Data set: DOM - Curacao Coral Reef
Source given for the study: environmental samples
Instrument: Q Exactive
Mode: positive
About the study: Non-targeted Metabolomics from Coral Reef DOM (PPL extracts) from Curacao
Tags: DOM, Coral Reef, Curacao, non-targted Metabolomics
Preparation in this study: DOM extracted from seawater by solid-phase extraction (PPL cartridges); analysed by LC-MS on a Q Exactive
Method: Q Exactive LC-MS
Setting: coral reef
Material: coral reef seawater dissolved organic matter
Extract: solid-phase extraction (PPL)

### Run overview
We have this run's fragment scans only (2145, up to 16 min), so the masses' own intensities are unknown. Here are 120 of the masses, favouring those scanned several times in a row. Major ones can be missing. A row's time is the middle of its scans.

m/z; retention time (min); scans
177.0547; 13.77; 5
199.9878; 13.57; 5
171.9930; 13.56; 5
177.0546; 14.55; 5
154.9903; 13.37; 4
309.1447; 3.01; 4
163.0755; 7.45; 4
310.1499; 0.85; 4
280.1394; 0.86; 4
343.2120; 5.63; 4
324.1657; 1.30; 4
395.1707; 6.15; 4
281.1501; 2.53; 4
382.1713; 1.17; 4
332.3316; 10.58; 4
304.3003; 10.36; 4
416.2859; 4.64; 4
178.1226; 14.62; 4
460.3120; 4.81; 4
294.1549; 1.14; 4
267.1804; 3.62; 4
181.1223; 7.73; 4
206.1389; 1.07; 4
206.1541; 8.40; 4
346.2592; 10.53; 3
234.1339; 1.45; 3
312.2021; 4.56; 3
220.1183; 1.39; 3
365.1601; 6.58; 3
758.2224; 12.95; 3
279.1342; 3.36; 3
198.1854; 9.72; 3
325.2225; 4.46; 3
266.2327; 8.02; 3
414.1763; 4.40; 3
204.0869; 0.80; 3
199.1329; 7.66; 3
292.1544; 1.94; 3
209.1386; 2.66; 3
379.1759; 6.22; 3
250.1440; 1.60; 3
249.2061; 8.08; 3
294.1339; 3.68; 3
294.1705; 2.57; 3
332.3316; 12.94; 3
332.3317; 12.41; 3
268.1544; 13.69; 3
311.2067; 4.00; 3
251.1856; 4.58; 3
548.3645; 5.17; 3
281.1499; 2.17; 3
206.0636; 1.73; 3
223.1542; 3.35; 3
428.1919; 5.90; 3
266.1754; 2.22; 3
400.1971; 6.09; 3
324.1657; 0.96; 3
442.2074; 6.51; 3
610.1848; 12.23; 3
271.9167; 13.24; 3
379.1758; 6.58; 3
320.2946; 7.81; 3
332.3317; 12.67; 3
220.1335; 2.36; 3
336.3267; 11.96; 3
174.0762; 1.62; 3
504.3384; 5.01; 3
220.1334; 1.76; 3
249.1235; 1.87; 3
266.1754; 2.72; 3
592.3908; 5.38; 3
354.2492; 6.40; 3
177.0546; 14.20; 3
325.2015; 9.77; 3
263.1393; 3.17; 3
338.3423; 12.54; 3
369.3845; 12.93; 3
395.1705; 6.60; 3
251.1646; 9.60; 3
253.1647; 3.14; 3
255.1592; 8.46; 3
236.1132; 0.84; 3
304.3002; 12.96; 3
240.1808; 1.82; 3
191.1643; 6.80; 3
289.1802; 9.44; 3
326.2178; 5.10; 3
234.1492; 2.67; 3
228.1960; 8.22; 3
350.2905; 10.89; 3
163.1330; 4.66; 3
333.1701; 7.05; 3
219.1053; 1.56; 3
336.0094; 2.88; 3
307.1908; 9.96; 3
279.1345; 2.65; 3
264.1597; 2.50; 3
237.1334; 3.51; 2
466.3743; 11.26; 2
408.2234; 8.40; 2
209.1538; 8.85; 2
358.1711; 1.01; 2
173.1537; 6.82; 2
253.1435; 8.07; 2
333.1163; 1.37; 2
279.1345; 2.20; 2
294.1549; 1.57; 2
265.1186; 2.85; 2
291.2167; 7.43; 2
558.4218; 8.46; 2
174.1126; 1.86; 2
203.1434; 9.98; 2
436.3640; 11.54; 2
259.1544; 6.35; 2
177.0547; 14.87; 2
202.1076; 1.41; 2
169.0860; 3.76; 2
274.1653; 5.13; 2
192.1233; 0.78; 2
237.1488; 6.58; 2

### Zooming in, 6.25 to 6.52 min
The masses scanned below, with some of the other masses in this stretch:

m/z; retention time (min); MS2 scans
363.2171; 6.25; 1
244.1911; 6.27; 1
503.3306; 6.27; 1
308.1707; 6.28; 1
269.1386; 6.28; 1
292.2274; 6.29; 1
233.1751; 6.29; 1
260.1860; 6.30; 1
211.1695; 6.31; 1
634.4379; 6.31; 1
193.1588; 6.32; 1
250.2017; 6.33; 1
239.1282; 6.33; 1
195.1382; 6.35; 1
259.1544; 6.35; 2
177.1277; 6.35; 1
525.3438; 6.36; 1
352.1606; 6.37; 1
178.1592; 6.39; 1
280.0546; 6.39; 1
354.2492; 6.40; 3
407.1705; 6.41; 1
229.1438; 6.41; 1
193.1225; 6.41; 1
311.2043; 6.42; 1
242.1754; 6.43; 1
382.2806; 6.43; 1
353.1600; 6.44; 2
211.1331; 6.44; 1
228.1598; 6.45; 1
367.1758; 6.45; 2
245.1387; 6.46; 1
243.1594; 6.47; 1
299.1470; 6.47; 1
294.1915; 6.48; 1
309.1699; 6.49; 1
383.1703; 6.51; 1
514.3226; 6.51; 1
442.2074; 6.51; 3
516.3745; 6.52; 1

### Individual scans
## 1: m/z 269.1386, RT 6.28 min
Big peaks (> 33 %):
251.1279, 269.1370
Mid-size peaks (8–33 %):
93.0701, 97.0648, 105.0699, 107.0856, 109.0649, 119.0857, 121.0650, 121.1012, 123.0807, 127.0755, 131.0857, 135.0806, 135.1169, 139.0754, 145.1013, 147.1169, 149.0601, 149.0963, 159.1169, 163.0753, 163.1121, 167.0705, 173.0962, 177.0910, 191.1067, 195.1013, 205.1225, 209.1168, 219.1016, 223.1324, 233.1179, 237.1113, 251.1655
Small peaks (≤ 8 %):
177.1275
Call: The ion is C14H21O5+.
Peak formulas, by exact mass: 93.0701 = C7H9+; 97.0648 = C6H9O+; 105.0699 = C8H9+; 107.0856 = C8H11+; 109.0649 = C7H9O+; 119.0857 = C9H11+; 121.0650 = C8H9O+; 121.1012 = C9H13+; 123.0807 = C8H11O+; 127.0755 = C7H11O2+; 131.0857 = C10H11+; 135.0806 = C9H11O+; 135.1169 = C10H15+; 139.0754 = C8H11O2+; 145.1013 = C11H13+; 147.1169 = C11H15+; 149.0601 = C9H9O2+; 149.0963 = C10H13O+; 159.1169 = C12H15+; 163.0753 = C10H11O2+; 163.1121 = C11H15O+; 167.0705 = C9H11O3+; 173.0962 = C12H13O+; 177.0910 = C11H13O2+ (loss of C3H8O3); 177.1275 = C12H17O+ (loss of C2H4O4); 191.1067 = C12H15O2+ (loss of C2H6O3); 195.1013 = C11H15O3+ (loss of C3H6O2); 205.1225 = C13H17O2+ (loss of CH2O2 + H2O); 209.1168 = C12H17O3+ (loss of C2H4O2); 219.1016 = C13H15O3+; 223.1324 = C13H19O3+ (loss of CH2O2); 233.1179 = C14H17O3+ (loss of 2 H2O); 237.1113 = C13H17O4+ (loss of CH4O); 251.1279 = C14H19O4+ (loss of H2O); 269.1370 = C14H21O5+ precursor

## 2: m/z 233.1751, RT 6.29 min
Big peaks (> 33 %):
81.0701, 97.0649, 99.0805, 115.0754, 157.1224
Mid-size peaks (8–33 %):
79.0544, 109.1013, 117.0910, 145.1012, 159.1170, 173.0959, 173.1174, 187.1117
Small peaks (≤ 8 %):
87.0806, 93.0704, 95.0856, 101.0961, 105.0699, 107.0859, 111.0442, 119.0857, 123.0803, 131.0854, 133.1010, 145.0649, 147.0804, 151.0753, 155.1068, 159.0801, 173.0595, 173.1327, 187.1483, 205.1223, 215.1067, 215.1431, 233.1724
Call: The ion is C12H25O4+.
Peak formulas, by exact mass: 79.0544 = C6H7+; 81.0701 = C6H9+; 87.0806 = C5H11O+; 93.0704 = C7H9+; 95.0856 = C7H11+; 97.0649 = C6H9O+; 99.0805 = C6H11O+; 101.0961 = C6H13O+; 105.0699 = C8H9+; 109.1013 = C8H13+; 115.0754 = C6H11O2+; 117.0910 = C6H13O2+; 119.0857 = C9H11+; 123.0803 = C8H11O+; 131.0854 = C10H11+; 145.1012 = C11H13+; 155.1068 = C9H15O2+; 157.1224 = C9H17O2+ (loss of C3H8O2); 173.1174 = C9H17O3+ (loss of C3H8O); 233.1724 = C12H25O4+ precursor

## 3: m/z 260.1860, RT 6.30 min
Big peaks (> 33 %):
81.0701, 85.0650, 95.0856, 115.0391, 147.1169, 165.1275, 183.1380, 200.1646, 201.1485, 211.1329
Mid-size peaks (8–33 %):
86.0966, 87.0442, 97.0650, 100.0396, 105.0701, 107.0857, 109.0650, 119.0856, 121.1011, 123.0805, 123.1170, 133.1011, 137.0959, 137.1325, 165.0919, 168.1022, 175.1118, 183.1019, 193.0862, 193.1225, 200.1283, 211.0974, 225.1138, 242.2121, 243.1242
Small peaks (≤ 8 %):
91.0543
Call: The ion is C13H26NO4+.
Peak formulas, by exact mass: 81.0701 = C6H9+; 85.0650 = C5H9O+; 87.0442 = C4H7O2+; 91.0543 = C7H7+; 95.0856 = C7H11+; 97.0650 = C6H9O+; 105.0701 = C8H9+; 107.0857 = C8H11+; 109.0650 = C7H9O+; 115.0391 = C5H7O3+; 119.0856 = C9H11+; 121.1011 = C9H13+; 123.0805 = C8H11O+; 123.1170 = C9H15+; 133.1011 = C10H13+; 137.0959 = C9H13O+; 137.1325 = C10H17+; 147.1169 = C11H15+; 165.0919 = C10H13O2+; 165.1275 = C11H17O+; 175.1118 = C12H15O+; 183.1019 = C10H15O3+; 183.1380 = C11H19O2+ (loss of C2H7NO2); 193.1225 = C12H17O2+; 200.1283 = C10H18NO3+ (loss of C3H8O); 200.1646 = C11H22NO2+ (loss of C2H4O2); 201.1485 = C11H21O3+ (loss of C2H5NO); 211.1329 = C12H19O3+

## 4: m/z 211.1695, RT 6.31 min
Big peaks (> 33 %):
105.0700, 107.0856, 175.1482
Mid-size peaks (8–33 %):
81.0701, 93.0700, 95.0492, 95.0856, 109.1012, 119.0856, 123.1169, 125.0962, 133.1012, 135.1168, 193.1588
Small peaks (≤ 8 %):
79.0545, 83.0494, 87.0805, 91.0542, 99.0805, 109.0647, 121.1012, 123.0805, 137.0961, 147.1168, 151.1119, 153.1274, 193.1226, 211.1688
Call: Ion C13H23O2+, likely [M+H]+ of C13H22O2; structure open.
Peak formulas, by exact mass: 79.0545 = C6H7+; 81.0701 = C6H9+; 87.0805 = C5H11O+; 91.0542 = C7H7+; 93.0700 = C7H9+; 95.0492 = C6H7O+; 95.0856 = C7H11+; 99.0805 = C6H11O+; 105.0700 = C8H9+; 107.0856 = C8H11+; 109.1012 = C8H13+; 121.1012 = C9H13+ (loss of C4H10O2); 123.1169 = C9H15+ (loss of C4H8O2); 125.0962 = C8H13O+ (loss of C5H10O); 133.1012 = C10H13+; 135.1168 = C10H15+ (loss of C3H8O2); 137.0961 = C9H13O+ (loss of C4H10O); 147.1168 = C11H15+; 151.1119 = C10H15O+ (loss of C3H8O); 153.1274 = C10H17O+ (loss of C3H6O); 175.1482 = C13H19+ (loss of 2 H2O); 193.1588 = C13H21O+ (loss of H2O); 211.1688 = C13H23O2+ precursor

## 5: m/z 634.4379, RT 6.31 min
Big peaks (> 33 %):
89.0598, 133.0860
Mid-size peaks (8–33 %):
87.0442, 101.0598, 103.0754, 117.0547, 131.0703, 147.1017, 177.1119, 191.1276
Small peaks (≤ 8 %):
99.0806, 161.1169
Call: Ion C29H64NO13+, likely [M+NH4]+ of C29H60O13; structure open. Likely class: Organooxygen compounds.
Peak formulas, by exact mass: 87.0442 = C4H7O2+; 89.0598 = C4H9O2+; 101.0598 = C5H9O2+; 103.0754 = C5H11O2+; 117.0547 = C5H9O3+; 131.0703 = C6H11O3+; 133.0860 = C6H13O3+; 147.1017 = C7H15O3+; 177.1119 = C8H17O4+; 191.1276 = C9H19O4+

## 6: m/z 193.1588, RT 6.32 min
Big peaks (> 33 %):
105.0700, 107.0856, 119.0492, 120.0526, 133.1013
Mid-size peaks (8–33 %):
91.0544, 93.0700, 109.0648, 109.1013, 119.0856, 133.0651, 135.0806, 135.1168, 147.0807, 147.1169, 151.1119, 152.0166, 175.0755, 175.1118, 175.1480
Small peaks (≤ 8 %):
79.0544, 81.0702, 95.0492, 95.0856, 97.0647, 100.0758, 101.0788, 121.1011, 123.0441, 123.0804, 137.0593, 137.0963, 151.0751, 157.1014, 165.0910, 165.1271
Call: Comes out with scan 4, and together they fit one molecule, C13H22O2, as [M+H]+ there and [M+H-H2O]+ here. The ion is then C13H21O+.
Peak formulas, by exact mass: 79.0544 = C6H7+; 81.0702 = C6H9+; 91.0544 = C7H7+; 93.0700 = C7H9+; 95.0492 = C6H7O+ (loss of C7H14); 95.0856 = C7H11+ (loss of C6H10O); 97.0647 = C6H9O+ (loss of C7H12); 105.0700 = C8H9+ (loss of C5H12O); 107.0856 = C8H11+ (loss of C5H10O); 109.0648 = C7H9O+ (loss of C6H12); 109.1013 = C8H13+ (loss of C5H8O); 119.0856 = C9H11+ (loss of C4H10O); 121.1011 = C9H13+ (loss of C4H8O); 123.0804 = C8H11O+ (loss of C5H10); 133.1013 = C10H13+ (loss of C3H8O); 135.0806 = C9H11O+ (loss of C4H10); 135.1168 = C10H15+ (loss of C3H6O); 137.0963 = C9H13O+ (loss of C4H8); 147.1169 = C11H15+ (loss of C2H6O); 151.1119 = C10H15O+ (loss of C3H6); 165.1271 = C11H17O+ (loss of C2H4); 175.1480 = C13H19+ (loss of H2O)

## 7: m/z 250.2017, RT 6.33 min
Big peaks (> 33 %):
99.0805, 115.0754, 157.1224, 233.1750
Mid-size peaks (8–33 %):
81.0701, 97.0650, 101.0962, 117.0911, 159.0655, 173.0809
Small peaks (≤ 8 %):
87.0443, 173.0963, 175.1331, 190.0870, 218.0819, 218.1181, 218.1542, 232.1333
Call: Ion C12H28NO4+, likely [M+NH4]+ of C12H24O4; structure open.
Peak formulas, by exact mass: 81.0701 = C6H9+; 87.0443 = C4H7O2+; 97.0650 = C6H9O+; 99.0805 = C6H11O+; 101.0962 = C6H13O+; 115.0754 = C6H11O2+; 117.0911 = C6H13O2+; 157.1224 = C9H17O2+; 175.1331 = C9H19O3+ (loss of C3H9NO); 233.1750 = C12H25O4+ (loss of NH3)

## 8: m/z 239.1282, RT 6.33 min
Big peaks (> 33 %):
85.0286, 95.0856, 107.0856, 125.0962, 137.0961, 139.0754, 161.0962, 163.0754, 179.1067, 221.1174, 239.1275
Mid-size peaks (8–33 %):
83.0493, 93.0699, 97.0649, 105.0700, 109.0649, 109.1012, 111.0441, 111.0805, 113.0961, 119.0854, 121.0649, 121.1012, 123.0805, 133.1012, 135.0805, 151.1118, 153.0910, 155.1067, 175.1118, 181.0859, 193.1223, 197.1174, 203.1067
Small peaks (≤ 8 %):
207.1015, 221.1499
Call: Ion C13H19O4+, likely [M+H]+ of C13H18O4; structure open.
Peak formulas, by exact mass: 83.0493 = C5H7O+; 85.0286 = C4H5O2+; 93.0699 = C7H9+; 95.0856 = C7H11+; 97.0649 = C6H9O+; 105.0700 = C8H9+; 107.0856 = C8H11+; 109.0649 = C7H9O+; 109.1012 = C8H13+; 111.0441 = C6H7O2+; 111.0805 = C7H11O+; 113.0961 = C7H13O+; 119.0854 = C9H11+; 121.0649 = C8H9O+; 121.1012 = C9H13+; 123.0805 = C8H11O+; 125.0962 = C8H13O+; 133.1012 = C10H13+; 135.0805 = C9H11O+; 137.0961 = C9H13O+; 139.0754 = C8H11O2+; 151.1118 = C10H15O+ (loss of C3H4O3); 153.0910 = C9H13O2+ (loss of C4H6O2); 155.1067 = C9H15O2+ (loss of C4H4O2); 161.0962 = C11H13O+ (loss of C2H6O3); 163.0754 = C10H11O2+ (loss of C3H8O2); 175.1118 = C12H15O+ (loss of CH2O2 + H2O); 179.1067 = C11H15O2+ (loss of C2H4O2); 181.0859 = C10H13O3+ (loss of C3H6O); 193.1223 = C12H17O2+ (loss of CH2O2); 197.1174 = C11H17O3+ (loss of C2H2O); 203.1067 = C13H15O2+ (loss of 2 H2O); 207.1015 = C12H15O3+ (loss of CH4O); 221.1174 = C13H17O3+ (loss of H2O); 239.1275 = C13H19O4+ precursor

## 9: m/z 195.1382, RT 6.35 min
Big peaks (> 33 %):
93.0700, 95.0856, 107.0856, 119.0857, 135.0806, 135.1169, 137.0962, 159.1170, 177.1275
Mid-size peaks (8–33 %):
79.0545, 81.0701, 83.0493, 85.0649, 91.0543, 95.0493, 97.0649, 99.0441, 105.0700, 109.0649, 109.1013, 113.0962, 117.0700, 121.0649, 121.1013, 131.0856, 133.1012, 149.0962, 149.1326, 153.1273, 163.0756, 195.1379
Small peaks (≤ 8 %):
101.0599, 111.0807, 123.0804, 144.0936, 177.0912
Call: The ion is C12H19O2+.
Peak formulas, by exact mass: 79.0545 = C6H7+; 81.0701 = C6H9+; 83.0493 = C5H7O+; 85.0649 = C5H9O+; 91.0543 = C7H7+; 93.0700 = C7H9+; 95.0493 = C6H7O+; 95.0856 = C7H11+; 97.0649 = C6H9O+ (loss of C6H10O); 99.0441 = C5H7O2+ (loss of C7H12); 101.0599 = C5H9O2+ (loss of C7H10); 105.0700 = C8H9+ (loss of C4H10O2); 107.0856 = C8H11+ (loss of C4H8O2); 109.0649 = C7H9O+ (loss of C5H10O); 109.1013 = C8H13+ (loss of C4H6O2); 111.0807 = C7H11O+ (loss of C5H8O); 113.0962 = C7H13O+ (loss of C5H6O); 117.0700 = C9H9+; 119.0857 = C9H11+ (loss of C3H8O2); 121.0649 = C8H9O+ (loss of C4H10O); 121.1013 = C9H13+ (loss of C3H6O2); 123.0804 = C8H11O+ (loss of C4H8O); 131.0856 = C10H11+; 133.1012 = C10H13+ (loss of C2H6O2); 135.0806 = C9H11O+ (loss of C3H8O); 135.1169 = C10H15+ (loss of C2H4O2); 137.0962 = C9H13O+ (loss of C3H6O); 149.0962 = C10H13O+ (loss of C2H6O); 149.1326 = C11H17+ (loss of CH2O2); 153.1273 = C10H17O+ (loss of C2H2O); 159.1170 = C12H15+ (loss of 2 H2O); 177.1275 = C12H17O+ (loss of H2O); 195.1379 = C12H19O2+ precursor

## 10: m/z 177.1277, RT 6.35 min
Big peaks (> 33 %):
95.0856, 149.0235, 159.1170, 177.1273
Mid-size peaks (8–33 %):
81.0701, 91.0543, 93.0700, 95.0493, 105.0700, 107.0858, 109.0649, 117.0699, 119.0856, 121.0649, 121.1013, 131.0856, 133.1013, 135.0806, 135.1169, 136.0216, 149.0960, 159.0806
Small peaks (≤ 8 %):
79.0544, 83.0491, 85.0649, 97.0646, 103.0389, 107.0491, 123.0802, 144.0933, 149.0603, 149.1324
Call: The ion is C12H17O+.
Peak formulas, by exact mass: 79.0544 = C6H7+ (loss of C6H10O); 81.0701 = C6H9+ (loss of C6H8O); 83.0491 = C5H7O+ (loss of C7H10); 85.0649 = C5H9O+ (loss of C7H8); 91.0543 = C7H7+ (loss of C5H10O); 93.0700 = C7H9+ (loss of C5H8O); 95.0493 = C6H7O+ (loss of C6H10); 95.0856 = C7H11+ (loss of C5H6O); 97.0646 = C6H9O+ (loss of C6H8); 105.0700 = C8H9+ (loss of C4H8O); 107.0491 = C7H7O+ (loss of C5H10); 107.0858 = C8H11+ (loss of C4H6O); 109.0649 = C7H9O+ (loss of C5H8); 117.0699 = C9H9+ (loss of C3H8O); 119.0856 = C9H11+ (loss of C3H6O); 121.0649 = C8H9O+ (loss of C4H8); 121.1013 = C9H13+ (loss of C3H4O); 123.0802 = C8H11O+ (loss of C4H6); 131.0856 = C10H11+ (loss of C2H6O); 133.1013 = C10H13+ (loss of C2H4O); 135.0806 = C9H11O+ (loss of C3H6); 135.1169 = C10H15+ (loss of C2H2O); 149.0960 = C10H13O+ (loss of C2H4); 149.1324 = C11H17+ (loss of CO); 159.1170 = C12H15+ (loss of H2O); 177.1273 = C12H17O+ precursor

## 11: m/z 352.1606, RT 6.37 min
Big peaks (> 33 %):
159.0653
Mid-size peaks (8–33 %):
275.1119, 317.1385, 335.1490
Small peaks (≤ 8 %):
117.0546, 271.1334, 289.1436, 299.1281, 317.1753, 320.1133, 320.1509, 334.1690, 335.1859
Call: Ion C14H26NO9+, likely [M+NH4]+ of C14H22O9; structure open.
Possible structures for C14H22O9 [M+NH4]+ (probability): [2-acetyloxy-3-(2,3-diacetyloxypropoxy)propyl] acetate, CC(=O)OCC(COCC(COC(C)=O)OC(C)=O)OC(C)=O, p=0.17; CC(=O)OCC(COC(C)=O)OC(COC(C)=O)COC(C)=O, p=0.09; CC(=O)OCC(COC(C)=O)OCC(COC(C)=O)OC(C)=O, p=0.03; not listed, p=0.71
Peak formulas, by exact mass: 117.0546 = C5H9O3+; 159.0653 = C7H11O4+; 275.1119 = C12H19O7+ (loss of C2H7NO2)

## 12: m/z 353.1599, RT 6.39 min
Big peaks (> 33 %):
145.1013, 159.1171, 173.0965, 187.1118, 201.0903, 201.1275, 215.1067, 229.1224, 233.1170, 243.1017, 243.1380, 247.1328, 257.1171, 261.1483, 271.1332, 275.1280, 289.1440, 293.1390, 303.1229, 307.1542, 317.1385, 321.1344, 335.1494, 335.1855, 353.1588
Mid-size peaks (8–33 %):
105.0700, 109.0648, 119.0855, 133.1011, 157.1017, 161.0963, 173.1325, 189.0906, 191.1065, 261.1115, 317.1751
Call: Ion C18H25O7+, likely [M+H]+ of C18H24O7; structure open.
Peak formulas, by exact mass: 105.0700 = C8H9+; 109.0648 = C7H9O+; 119.0855 = C9H11+; 133.1011 = C10H13+; 145.1013 = C11H13+; 157.1017 = C12H13+; 159.1171 = C12H15+; 161.0963 = C11H13O+; 173.0965 = C12H13O+; 173.1325 = C13H17+; 187.1118 = C13H15O+; 189.0906 = C12H13O2+; 191.1065 = C12H15O2+; 201.0903 = C13H13O2+; 201.1275 = C14H17O+; 215.1067 = C14H15O2+; 229.1224 = C15H17O2+; 233.1170 = C14H17O3+; 243.1017 = C15H15O3+; 243.1380 = C16H19O2+; 247.1328 = C15H19O3+; 257.1171 = C16H17O3+; 261.1115 = C15H17O4+ (loss of C3H8O3); 261.1483 = C16H21O3+ (loss of C2H4O4); 271.1332 = C17H19O3+; 275.1280 = C16H19O4+ (loss of C2H6O3); 289.1440 = C17H21O4+ (loss of CH2O2 + H2O); 293.1390 = C16H21O5+ (loss of C2H4O2); 303.1229 = C17H19O5+; 307.1542 = C17H23O5+ (loss of CH2O2); 317.1385 = C18H21O5+ (loss of 2 H2O); 335.1494 = C18H23O6+ (loss of H2O); 353.1588 = C18H25O7+ precursor

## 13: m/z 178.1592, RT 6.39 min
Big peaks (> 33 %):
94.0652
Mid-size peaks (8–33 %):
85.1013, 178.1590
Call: Ion C12H20N+, likely [M+H]+ of C12H19N; structure open. Likely class: Organonitrogen compounds.
Peak formulas, by exact mass: 85.1013 = C6H13+ (loss of C6H7N); 94.0652 = C6H8N+ (loss of C6H12); 178.1590 = C12H20N+ precursor

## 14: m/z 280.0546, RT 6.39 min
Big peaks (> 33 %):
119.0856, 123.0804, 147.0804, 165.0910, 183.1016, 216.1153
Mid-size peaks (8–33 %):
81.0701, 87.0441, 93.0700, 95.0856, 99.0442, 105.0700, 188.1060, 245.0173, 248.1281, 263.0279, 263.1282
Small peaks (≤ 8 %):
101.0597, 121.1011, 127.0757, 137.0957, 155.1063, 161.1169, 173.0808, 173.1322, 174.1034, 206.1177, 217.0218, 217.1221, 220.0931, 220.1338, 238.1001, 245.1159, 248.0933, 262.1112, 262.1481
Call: Ion C10H19BrNO3+, likely [M+NH4]+ of C10H15BrO3; structure open.
Peak formulas, by exact mass: 81.0701 = C6H9+; 87.0441 = C4H7O2+; 93.0700 = C7H9+; 95.0856 = C7H11+; 99.0442 = C5H7O2+; 101.0597 = C5H9O2+; 105.0700 = C8H9+; 119.0856 = C9H11+; 121.1011 = C9H13+; 123.0804 = C8H11O+; 127.0757 = C7H11O2+; 137.0957 = C9H13O+; 147.0804 = C10H11O+; 155.1063 = C9H15O2+; 161.1169 = C8H17O3+; 245.0173 = C10H14BrO2+ (loss of H2O + NH3); 263.0279 = C10H16BrO3+ (loss of NH3)

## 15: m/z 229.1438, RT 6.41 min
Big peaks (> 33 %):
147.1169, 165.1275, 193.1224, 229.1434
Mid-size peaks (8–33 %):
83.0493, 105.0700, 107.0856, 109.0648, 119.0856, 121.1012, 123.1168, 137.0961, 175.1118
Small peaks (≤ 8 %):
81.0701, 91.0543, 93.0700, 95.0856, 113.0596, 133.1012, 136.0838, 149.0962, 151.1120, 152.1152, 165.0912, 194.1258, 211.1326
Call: A weak lead: FA 12:2;O2, C12H20O4, [M+H]+.
Peak formulas, by exact mass: 81.0701 = C6H9+; 83.0493 = C5H7O+; 91.0543 = C7H7+; 93.0700 = C7H9+; 95.0856 = C7H11+; 105.0700 = C8H9+; 107.0856 = C8H11+; 109.0648 = C7H9O+; 119.0856 = C9H11+; 121.1012 = C9H13+; 123.1168 = C9H15+; 133.1012 = C10H13+; 137.0961 = C9H13O+ (loss of C3H8O3); 147.1169 = C11H15+; 149.0962 = C10H13O+; 165.0912 = C10H13O2+; 165.1275 = C11H17O+ (loss of CH2O2 + H2O); 175.1118 = C12H15O+ (loss of 3 H2O); 193.1224 = C12H17O2+ (loss of 2 H2O); 229.1434 = C12H21O4+ precursor

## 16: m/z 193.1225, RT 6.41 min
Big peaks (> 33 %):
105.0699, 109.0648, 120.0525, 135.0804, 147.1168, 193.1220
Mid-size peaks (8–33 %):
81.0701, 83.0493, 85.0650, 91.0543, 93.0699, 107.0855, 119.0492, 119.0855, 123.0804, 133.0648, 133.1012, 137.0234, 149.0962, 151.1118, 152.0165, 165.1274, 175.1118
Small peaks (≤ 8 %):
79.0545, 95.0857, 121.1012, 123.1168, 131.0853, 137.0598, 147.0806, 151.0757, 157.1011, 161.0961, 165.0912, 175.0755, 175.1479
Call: Elutes with scan 15, and together they fit one molecule, C12H20O4, as [M+H]+ there and [M+H-2H2O]+ here. The ion is then C12H17O2+.
Peak formulas, by exact mass: 79.0545 = C6H7+; 81.0701 = C6H9+; 83.0493 = C5H7O+; 85.0650 = C5H9O+; 91.0543 = C7H7+; 93.0699 = C7H9+; 95.0857 = C7H11+ (loss of C5H6O2); 105.0699 = C8H9+ (loss of C4H8O2); 107.0855 = C8H11+ (loss of C4H6O2); 109.0648 = C7H9O+ (loss of C5H8O); 119.0492 = C8H7O+ (loss of C4H10O); 119.0855 = C9H11+ (loss of C3H6O2); 121.1012 = C9H13+ (loss of C3H4O2); 123.0804 = C8H11O+ (loss of C4H6O); 123.1168 = C9H15+ (loss of C3H2O2); 131.0853 = C10H11+ (loss of C2H6O2); 133.0648 = C9H9O+ (loss of C3H8O); 133.1012 = C10H13+ (loss of C2H4O2); 135.0804 = C9H11O+ (loss of C3H6O); 137.0598 = C8H9O2+ (loss of C4H8); 147.0806 = C10H11O+ (loss of C2H6O); 147.1168 = C11H15+ (loss of CH2O2); 149.0962 = C10H13O+ (loss of C2H4O); 151.0757 = C9H11O2+ (loss of C3H6); 151.1118 = C10H15O+ (loss of C2H2O); 157.1011 = C12H13+ (loss of 2 H2O); 161.0961 = C11H13O+ (loss of CH4O); 165.0912 = C10H13O2+ (loss of C2H4); 165.1274 = C11H17O+ (loss of CO); 175.1118 = C12H15O+ (loss of H2O); 193.1220 = C12H17O2+ precursor

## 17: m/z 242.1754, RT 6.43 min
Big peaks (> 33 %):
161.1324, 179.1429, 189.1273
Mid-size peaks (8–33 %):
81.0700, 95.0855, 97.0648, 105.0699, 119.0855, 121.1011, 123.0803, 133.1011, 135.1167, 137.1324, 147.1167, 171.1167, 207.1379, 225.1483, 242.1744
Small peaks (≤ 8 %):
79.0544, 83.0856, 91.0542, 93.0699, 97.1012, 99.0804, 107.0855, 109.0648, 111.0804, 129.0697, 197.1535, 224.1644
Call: The ion is C13H24NO3+.
Peak formulas, by exact mass: 79.0544 = C6H7+; 81.0700 = C6H9+; 83.0856 = C6H11+; 91.0542 = C7H7+; 93.0699 = C7H9+; 95.0855 = C7H11+; 97.0648 = C6H9O+; 97.1012 = C7H13+; 105.0699 = C8H9+; 107.0855 = C8H11+; 109.0648 = C7H9O+; 111.0804 = C7H11O+; 119.0855 = C9H11+; 121.1011 = C9H13+; 123.0803 = C8H11O+; 129.0697 = C10H9+; 133.1011 = C10H13+; 135.1167 = C10H15+; 137.1324 = C10H17+; 147.1167 = C11H15+; 161.1324 = C12H17+; 171.1167 = C13H15+; 179.1429 = C12H19O+ (loss of CH5NO2); 189.1273 = C13H17O+ (loss of 2 H2O + NH3); 207.1379 = C13H19O2+ (loss of H2O + NH3); 224.1644 = C13H22NO2+ (loss of H2O); 225.1483 = C13H21O3+ (loss of NH3); 242.1744 = C13H24NO3+ precursor

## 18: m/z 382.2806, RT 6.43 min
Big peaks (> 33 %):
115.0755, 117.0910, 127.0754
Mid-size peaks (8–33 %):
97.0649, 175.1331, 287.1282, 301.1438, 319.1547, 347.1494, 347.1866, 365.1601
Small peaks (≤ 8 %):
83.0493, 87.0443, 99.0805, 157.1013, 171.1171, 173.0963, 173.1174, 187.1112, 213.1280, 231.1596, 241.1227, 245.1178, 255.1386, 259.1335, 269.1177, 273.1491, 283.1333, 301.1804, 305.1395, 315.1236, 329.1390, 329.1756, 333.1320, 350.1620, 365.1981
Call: Ion C18H40NO7+, likely [M+NH4]+ of C18H36O7; structure open.
Peak formulas, by exact mass: 83.0493 = C5H7O+; 97.0649 = C6H9O+; 115.0755 = C6H11O2+; 117.0910 = C6H13O2+; 127.0754 = C7H11O2+; 173.1174 = C9H17O3+; 175.1331 = C9H19O3+

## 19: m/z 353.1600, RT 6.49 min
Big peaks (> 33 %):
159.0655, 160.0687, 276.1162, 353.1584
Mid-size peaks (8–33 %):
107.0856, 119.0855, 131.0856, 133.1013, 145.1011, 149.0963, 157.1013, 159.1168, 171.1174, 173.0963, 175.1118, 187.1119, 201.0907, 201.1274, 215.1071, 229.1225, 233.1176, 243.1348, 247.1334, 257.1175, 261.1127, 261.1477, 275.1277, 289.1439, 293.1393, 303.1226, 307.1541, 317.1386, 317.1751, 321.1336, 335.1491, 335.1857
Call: Best ion formula, uncertain: C18H25O7+.
Peak formulas, by exact mass: 107.0856 = C8H11+; 119.0855 = C9H11+; 131.0856 = C10H11+; 133.1013 = C10H13+; 145.1011 = C11H13+; 149.0963 = C10H13O+; 157.1013 = C12H13+; 159.0655 = C7H11O4+; 159.1168 = C12H15+; 171.1174 = C13H15+; 173.0963 = C12H13O+; 175.1118 = C12H15O+; 187.1119 = C13H15O+; 201.0907 = C13H13O2+; 201.1274 = C14H17O+; 215.1071 = C14H15O2+; 229.1225 = C15H17O2+; 233.1176 = C14H17O3+; 247.1334 = C15H19O3+; 257.1175 = C16H17O3+; 261.1127 = C15H17O4+ (loss of C3H8O3); 261.1477 = C16H21O3+ (loss of C2H4O4); 275.1277 = C16H19O4+ (loss of C2H6O3); 289.1439 = C17H21O4+ (loss of CH2O2 + H2O); 293.1393 = C16H21O5+ (loss of C2H4O2); 303.1226 = C17H19O5+; 307.1541 = C17H23O5+ (loss of CH2O2); 317.1386 = C18H21O5+ (loss of 2 H2O); 321.1336 = C17H21O6+ (loss of CH4O); 335.1491 = C18H23O6+ (loss of H2O); 353.1584 = C18H25O7+ precursor

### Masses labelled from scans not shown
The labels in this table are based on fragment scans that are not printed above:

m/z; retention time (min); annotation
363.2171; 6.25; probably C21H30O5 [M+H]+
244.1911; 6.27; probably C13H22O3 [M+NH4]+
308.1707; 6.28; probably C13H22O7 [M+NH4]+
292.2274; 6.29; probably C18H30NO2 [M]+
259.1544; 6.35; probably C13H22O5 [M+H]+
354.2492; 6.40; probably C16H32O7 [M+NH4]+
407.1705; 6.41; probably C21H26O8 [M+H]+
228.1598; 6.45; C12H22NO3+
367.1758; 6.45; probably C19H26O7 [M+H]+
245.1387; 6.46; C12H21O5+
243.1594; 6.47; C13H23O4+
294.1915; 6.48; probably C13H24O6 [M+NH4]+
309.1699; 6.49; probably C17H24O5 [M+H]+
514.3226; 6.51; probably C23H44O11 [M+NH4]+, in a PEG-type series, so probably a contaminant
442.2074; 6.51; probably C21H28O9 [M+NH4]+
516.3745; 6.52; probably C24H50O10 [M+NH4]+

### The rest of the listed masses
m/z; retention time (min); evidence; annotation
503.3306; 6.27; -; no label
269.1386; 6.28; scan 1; C14H21O5+
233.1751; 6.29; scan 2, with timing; probably [M+H]+ of the molecule that gives 250.2017 (C12H24O4)
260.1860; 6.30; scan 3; C13H26NO4+
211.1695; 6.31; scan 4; probably C13H22O2 [M+H]+
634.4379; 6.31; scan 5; probably C29H60O13 [M+NH4]+
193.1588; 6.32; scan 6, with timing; probably [M+H-H2O]+ of the molecule that gives 211.1695 (C13H22O2)
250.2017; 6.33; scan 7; probably C12H24O4 [M+NH4]+
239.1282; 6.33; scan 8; probably C13H18O4 [M+H]+
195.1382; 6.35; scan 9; C12H19O2+
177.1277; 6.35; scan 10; C12H17O+
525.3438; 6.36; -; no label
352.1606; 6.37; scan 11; probably C14H22O9 [M+NH4]+
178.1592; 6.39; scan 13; probably C12H19N [M+H]+
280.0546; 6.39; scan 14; probably C10H15BrO3 [M+NH4]+
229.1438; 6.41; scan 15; tentatively FA 12:2;O2, C12H20O4 [M+H]+
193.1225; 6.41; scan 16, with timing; probably [M+H-2H2O]+ of the molecule that gives 229.1438 (tentatively FA 12:2;O2)
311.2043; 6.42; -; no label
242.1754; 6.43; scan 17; C13H24NO3+
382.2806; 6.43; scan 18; probably C18H36O7 [M+NH4]+
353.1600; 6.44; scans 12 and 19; probably C18H24O7 [M+H]+
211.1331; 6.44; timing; probably [M+H-H2O]+ of the molecule that gives 229.1438 (tentatively FA 12:2;O2)
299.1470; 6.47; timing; probably [M+Na]+ of the molecule that gives 294.1915 (C13H24O6)
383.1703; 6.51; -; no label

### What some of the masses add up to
- At 6.31 min, 2 masses probably come from one molecule, C13H22O2: 211.1695 [M+H]+ and 193.1588 [M+H-H2O]+.
- At 6.33 min, 2 masses probably come from one molecule, C12H24O4: 250.2017 [M+NH4]+ and 233.1751 [M+H]+.
- At 6.41 min, 3 masses probably come from one molecule, tentatively FA 12:2;O2 (C12H20O4): 229.1438 [M+H]+, 211.1331 [M+H-H2O]+ and 193.1225 [M+H-2H2O]+.
- At 6.48 min, 2 masses probably come from one molecule, C13H24O6: 294.1915 [M+NH4]+ and 299.1470 [M+Na]+.